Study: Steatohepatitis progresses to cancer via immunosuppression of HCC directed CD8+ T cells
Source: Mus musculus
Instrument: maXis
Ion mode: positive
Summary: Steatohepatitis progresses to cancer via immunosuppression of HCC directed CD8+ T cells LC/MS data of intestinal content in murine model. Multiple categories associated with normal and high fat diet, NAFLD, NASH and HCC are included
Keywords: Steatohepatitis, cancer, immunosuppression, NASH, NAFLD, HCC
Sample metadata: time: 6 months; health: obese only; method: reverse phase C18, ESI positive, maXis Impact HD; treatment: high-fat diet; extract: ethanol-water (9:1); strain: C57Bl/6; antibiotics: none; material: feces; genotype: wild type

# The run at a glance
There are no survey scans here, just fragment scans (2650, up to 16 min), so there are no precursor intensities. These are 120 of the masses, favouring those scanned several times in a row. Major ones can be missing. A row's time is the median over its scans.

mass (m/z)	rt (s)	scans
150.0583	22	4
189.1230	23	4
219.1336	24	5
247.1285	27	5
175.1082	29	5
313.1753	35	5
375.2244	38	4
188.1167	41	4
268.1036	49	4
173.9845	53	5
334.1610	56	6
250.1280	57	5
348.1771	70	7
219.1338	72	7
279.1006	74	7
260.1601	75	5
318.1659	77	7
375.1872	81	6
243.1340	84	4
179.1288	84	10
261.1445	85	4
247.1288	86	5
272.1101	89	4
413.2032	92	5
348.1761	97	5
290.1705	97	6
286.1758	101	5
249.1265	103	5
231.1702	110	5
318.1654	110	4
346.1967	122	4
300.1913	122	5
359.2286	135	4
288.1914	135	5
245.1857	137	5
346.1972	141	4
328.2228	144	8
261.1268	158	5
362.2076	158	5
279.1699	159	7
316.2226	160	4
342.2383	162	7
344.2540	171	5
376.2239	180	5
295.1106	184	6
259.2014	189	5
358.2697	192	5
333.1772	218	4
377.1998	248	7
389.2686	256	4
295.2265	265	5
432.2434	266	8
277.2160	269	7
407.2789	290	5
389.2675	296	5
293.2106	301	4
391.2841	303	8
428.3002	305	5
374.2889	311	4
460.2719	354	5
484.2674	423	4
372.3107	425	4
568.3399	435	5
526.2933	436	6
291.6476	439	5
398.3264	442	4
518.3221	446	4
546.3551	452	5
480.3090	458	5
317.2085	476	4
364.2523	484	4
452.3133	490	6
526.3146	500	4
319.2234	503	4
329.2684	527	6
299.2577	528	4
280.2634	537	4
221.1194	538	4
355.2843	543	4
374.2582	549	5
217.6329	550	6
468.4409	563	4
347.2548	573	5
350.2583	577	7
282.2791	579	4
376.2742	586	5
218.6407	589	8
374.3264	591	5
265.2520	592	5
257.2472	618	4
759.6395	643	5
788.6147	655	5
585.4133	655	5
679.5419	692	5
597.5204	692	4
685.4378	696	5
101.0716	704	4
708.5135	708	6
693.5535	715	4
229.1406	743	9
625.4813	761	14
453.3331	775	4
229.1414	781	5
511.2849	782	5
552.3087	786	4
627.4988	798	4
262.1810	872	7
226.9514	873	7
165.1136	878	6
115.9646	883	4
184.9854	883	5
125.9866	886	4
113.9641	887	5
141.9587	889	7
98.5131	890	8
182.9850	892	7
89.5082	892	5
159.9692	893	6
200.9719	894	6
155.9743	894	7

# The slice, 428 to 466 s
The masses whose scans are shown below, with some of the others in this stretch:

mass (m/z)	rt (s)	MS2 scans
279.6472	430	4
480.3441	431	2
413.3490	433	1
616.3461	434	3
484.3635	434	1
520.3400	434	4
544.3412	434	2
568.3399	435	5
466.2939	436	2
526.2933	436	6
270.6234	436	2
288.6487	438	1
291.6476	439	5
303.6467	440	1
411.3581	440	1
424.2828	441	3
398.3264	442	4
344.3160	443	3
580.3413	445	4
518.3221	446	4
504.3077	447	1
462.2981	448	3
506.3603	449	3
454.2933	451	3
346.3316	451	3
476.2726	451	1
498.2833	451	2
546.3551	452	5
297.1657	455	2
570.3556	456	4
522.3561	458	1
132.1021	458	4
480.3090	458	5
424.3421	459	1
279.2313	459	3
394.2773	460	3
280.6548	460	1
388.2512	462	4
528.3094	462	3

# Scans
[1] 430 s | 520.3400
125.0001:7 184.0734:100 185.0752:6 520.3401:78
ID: Probably LPC 18:2, C26H50NO7P, as [M+H]+.
Annotated peaks:
- 125.0001 C2H6O4P+
- 184.0734 C5H15NO4P+
- 520.3401 precursor

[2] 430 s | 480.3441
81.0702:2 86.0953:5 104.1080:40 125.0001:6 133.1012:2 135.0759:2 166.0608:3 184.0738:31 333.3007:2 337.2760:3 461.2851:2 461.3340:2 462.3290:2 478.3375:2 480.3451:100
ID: C24H51NO6P+; most likely C24H50NO6P as [M+H]+. No structure assigned. Likely class: Glycerophospholipids. This scan alone may not settle the call.
Annotated peaks:
- 81.0702 C6H9+
- 104.1080 C5H14NO+
- 125.0001 C2H6O4P+
- 133.1012 C10H13+
- 184.0738 C5H15NO4P+
- 337.2760 C21H37O3+
- 480.3451 precursor

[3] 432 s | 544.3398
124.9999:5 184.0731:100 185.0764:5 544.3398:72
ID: Tentatively the lipid LPC 20:4 (C28H50NO7P, [M+H]+).
Annotated peaks:
- 124.9999 C2H6O4P+
- 184.0731 C5H15NO4P+
- 544.3398 precursor

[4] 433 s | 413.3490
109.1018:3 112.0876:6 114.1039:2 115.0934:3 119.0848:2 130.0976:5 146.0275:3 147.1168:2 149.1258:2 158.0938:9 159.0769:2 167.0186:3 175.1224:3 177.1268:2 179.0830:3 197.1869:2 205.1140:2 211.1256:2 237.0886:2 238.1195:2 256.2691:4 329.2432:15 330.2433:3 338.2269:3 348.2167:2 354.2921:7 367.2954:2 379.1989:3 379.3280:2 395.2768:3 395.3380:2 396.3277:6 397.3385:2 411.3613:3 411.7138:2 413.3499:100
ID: Tentative composition C22H45N4O3+.

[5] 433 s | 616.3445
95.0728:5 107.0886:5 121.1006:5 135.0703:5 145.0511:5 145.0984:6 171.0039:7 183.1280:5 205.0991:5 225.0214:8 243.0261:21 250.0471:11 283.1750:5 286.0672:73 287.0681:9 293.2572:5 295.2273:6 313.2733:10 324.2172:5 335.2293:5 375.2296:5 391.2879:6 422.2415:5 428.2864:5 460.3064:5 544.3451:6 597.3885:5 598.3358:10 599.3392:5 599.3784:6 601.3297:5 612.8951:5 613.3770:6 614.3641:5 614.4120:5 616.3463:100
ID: C27H55NO12P+; most likely C27H54NO12P as [M+H]+. No structure assigned. Likely class: Glycerophospholipids. This scan alone may not settle the call.
Annotated peaks:
- 121.1006 C9H13+
- 205.0991 C9H18O3P+
- 243.0261 C6H12O8P+
- 250.0471 C8H13NO6P+
- 283.1750 C12H27O7+
- 286.0672 C12H14O8+•
- 295.2273 C18H31O3+
- 313.2733 C19H37O3+
- 324.2172 C18H30NO4+
- 375.2296 C19H36O5P+
- 428.2864 C19H42NO9+
- 460.3064 C20H47NO8P+
- 598.3358 C27H53NO11P+
- 616.3463 precursor
Structure candidates for C27H54NO12P [M+H]+, most likely first:
- 0.28 CCCCCCCCCCCCCCCC(=O)OCC(O)COP(=O)(O)OCCNCC1(O)OCC(O)C(O)C1O
- 0.09 CCCCCCCCCCCCCCCC(=O)OC(CO)COP(=O)(O)OCCNCC1(O)OCC(O)C(O)C1O
- 0.63 something else

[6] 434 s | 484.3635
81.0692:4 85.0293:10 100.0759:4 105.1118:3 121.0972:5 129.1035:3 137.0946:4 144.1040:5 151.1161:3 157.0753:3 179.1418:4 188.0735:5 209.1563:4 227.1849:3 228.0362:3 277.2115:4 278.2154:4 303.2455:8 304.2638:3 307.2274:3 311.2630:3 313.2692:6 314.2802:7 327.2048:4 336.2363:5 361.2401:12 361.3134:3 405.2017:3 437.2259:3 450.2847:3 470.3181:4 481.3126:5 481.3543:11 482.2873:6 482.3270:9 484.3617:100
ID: Tentative composition C27H50NO6+. This scan alone may not settle the call.

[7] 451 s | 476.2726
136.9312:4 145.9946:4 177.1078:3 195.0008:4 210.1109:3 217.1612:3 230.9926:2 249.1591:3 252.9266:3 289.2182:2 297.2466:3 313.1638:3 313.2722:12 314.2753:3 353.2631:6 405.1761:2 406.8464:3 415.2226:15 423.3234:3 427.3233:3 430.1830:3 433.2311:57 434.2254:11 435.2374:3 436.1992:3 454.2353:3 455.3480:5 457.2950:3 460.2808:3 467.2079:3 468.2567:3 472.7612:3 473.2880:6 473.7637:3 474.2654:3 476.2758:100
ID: Probably LPE 16:0, C21H44NO7P, as [M+Na]+.
Annotated peaks:
- 210.1109 C9H17NNaO3+
- 415.2226 C19H37NaO6P+
- 433.2311 C19H39NaO7P+
- 476.2758 precursor

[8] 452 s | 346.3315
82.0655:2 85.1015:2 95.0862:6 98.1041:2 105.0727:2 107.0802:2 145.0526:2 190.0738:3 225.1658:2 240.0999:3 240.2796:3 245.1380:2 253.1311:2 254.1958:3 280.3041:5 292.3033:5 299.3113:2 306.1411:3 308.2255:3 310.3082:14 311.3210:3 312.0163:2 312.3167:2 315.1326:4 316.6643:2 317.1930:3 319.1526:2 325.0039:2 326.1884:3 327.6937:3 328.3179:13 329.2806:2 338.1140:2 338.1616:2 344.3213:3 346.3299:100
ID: Tentative composition C20H44NO3+.

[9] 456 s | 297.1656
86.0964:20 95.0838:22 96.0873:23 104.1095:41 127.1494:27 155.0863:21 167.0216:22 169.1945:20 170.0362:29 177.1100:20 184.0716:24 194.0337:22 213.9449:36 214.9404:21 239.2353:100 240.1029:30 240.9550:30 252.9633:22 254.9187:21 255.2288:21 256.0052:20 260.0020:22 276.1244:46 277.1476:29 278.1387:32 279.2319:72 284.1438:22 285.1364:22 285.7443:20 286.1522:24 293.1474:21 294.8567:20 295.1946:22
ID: By mass alone: 169.1945 C12H25+, 86.0964 C5H12N+.

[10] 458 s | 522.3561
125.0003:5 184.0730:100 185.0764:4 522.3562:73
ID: Composition C26H53NO7P+; not identified further. Likely class: Glycerophospholipids.
Annotated peaks:
- 125.0003 C2H6O4P+
- 184.0730 C5H15NO4P+
- 522.3562 precursor

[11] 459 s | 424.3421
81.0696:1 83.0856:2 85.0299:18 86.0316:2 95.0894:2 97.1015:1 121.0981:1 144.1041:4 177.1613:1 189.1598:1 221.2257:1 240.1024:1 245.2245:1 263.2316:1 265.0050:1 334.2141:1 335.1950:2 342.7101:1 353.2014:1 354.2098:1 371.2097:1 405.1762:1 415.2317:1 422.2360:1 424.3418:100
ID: Composition C25H46NO4+; not identified further. This scan alone may not settle the call.

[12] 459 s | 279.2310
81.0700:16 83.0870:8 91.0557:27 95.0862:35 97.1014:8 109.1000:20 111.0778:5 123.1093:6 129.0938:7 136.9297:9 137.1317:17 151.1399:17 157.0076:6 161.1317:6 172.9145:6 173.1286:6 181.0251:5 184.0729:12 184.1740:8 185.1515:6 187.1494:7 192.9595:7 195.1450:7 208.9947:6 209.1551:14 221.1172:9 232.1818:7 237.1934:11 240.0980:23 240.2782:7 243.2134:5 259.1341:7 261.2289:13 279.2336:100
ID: By mass alone: 97.1014 C7H13+, 95.0862 C7H11+, 81.0700 C6H9+.

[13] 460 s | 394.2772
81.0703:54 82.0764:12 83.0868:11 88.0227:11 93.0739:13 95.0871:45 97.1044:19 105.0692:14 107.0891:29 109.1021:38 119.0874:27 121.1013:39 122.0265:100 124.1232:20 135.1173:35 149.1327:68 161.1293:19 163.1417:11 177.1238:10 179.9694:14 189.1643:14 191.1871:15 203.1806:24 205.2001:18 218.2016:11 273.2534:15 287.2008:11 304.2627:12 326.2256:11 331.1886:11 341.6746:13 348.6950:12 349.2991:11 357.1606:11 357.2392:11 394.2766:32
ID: C23H40NO2S+; most likely C23H39NO2S as [M+H]+. No structure assigned. Likely class: Prenol lipids.
Annotated peaks:
- 81.0703 C6H9+
- 105.0692 C8H9+
- 109.1021 C8H13+
- 121.1013 C9H13+
- 122.0265 C3H8NO2S+
- 135.1173 C10H15+
- 149.1327 C11H17+
- 189.1643 C14H21+
- 203.1806 C15H23+
- 287.2008 C19H27O2+
- 304.2627 C20H34NO+
- 349.2991 C22H39NO2+•
- 394.2766 precursor
Structure candidates for C23H39NO2S [M+H]+, most likely first:
- 0.38 S-geranylgeranyl-cysteine, CC(C)=CCCC(C)=CCCC(C)=CCCC(C)=CCSCC(N)C(=O)O
- 0.62 something else

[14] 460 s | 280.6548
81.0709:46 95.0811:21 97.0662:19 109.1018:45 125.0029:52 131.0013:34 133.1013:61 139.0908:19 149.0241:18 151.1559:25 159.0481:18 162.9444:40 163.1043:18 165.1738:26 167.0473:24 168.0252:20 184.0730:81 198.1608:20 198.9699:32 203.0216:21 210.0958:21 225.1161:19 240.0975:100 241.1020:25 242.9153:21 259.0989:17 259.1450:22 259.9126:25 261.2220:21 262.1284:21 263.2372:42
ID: Reads as inorganic or metal-containing ion. This scan alone may not settle the call.

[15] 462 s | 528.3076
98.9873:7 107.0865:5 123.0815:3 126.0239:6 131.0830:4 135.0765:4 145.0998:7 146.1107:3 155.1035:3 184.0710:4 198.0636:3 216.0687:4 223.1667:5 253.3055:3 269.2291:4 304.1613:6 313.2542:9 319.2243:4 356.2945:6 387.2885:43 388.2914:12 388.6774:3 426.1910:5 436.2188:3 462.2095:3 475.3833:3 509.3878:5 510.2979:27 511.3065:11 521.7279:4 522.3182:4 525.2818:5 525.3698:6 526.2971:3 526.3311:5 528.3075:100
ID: Tentative composition C27H47NO7P+. Likely class: Glycerophospholipids.
Annotated peaks:
- 107.0865 C8H11+
- 123.0815 C8H11O+
- 313.2542 C22H33O+
- 356.2945 C24H38NO+
- 387.2885 C25H39O3+
- 510.2979 C27H45NO6P+
- 511.3065 C27H46NO6P+•
- 528.3075 precursor

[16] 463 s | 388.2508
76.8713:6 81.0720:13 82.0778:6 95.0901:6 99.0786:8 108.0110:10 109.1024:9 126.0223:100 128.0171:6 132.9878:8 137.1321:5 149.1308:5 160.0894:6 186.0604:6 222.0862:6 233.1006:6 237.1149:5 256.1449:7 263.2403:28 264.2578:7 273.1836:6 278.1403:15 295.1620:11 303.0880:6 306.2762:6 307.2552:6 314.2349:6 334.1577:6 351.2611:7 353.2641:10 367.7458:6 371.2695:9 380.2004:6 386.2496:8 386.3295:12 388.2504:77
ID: Tentatively the lipid FA 18:2 amide of taurine (C20H37NO4S, [M+H]+).
Annotated peaks:
- 108.0110 C2H6NO2S+
- 126.0223 C2H8NO3S+
- 128.0171 C5H6NOS+
- 137.1321 C10H17+
- 237.1149 C10H21O4S+
- 388.2504 precursor

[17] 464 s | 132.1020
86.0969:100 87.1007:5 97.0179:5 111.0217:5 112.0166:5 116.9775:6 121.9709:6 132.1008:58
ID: C6H14NO2+; most likely C6H13NO2 as [M+H]+. No structure assigned. Likely class: Carboxylic acids and derivatives. This scan alone may not settle the call.
Annotated peaks:
- 86.0969 C5H12N+
- 132.1008 precursor
Structure candidates for C6H13NO2 [M+H]+, most likely first:
- 0.27 Leucine, CC(C)CC(N)C(=O)O
- 0.73 something else

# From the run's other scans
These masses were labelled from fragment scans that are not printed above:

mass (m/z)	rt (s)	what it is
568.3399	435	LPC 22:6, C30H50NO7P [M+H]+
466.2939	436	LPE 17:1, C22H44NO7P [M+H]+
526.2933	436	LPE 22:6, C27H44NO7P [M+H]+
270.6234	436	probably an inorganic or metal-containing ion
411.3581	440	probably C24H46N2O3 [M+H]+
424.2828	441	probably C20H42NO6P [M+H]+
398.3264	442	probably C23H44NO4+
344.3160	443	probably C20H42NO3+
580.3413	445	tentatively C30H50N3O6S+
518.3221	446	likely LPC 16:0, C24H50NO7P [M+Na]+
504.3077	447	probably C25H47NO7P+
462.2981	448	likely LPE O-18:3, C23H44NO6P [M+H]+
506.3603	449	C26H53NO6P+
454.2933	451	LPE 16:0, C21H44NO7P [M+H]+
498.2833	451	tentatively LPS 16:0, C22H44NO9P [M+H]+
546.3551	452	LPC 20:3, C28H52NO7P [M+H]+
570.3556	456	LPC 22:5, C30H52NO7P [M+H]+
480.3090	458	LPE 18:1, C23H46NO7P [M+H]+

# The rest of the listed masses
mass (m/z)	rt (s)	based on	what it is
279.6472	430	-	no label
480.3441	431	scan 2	probably C24H50NO6P [M+H]+
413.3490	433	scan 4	tentatively C22H45N4O3+
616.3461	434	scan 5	probably C27H54NO12P [M+H]+
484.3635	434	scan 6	tentatively C27H50NO6+
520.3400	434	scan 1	likely LPC 18:2, C26H50NO7P [M+H]+
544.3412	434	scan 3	tentatively LPC 20:4, C28H50NO7P [M+H]+
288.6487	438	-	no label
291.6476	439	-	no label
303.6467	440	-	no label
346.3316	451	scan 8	tentatively C20H44NO3+
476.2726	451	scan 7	likely LPE 16:0, C21H44NO7P [M+Na]+
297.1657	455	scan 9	no label
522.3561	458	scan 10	C26H53NO7P+
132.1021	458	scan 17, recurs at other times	probably C6H13NO2 [M+H]+ (perhaps background, or a peak's tail)
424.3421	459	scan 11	probably C25H46NO4+
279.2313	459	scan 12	no label
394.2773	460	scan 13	probably C23H39NO2S [M+H]+
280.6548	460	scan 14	probably an inorganic or metal-containing ion
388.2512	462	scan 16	tentatively FA 18:2 amide of taurine, C20H37NO4S [M+H]+
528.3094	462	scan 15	tentatively C27H47NO7P+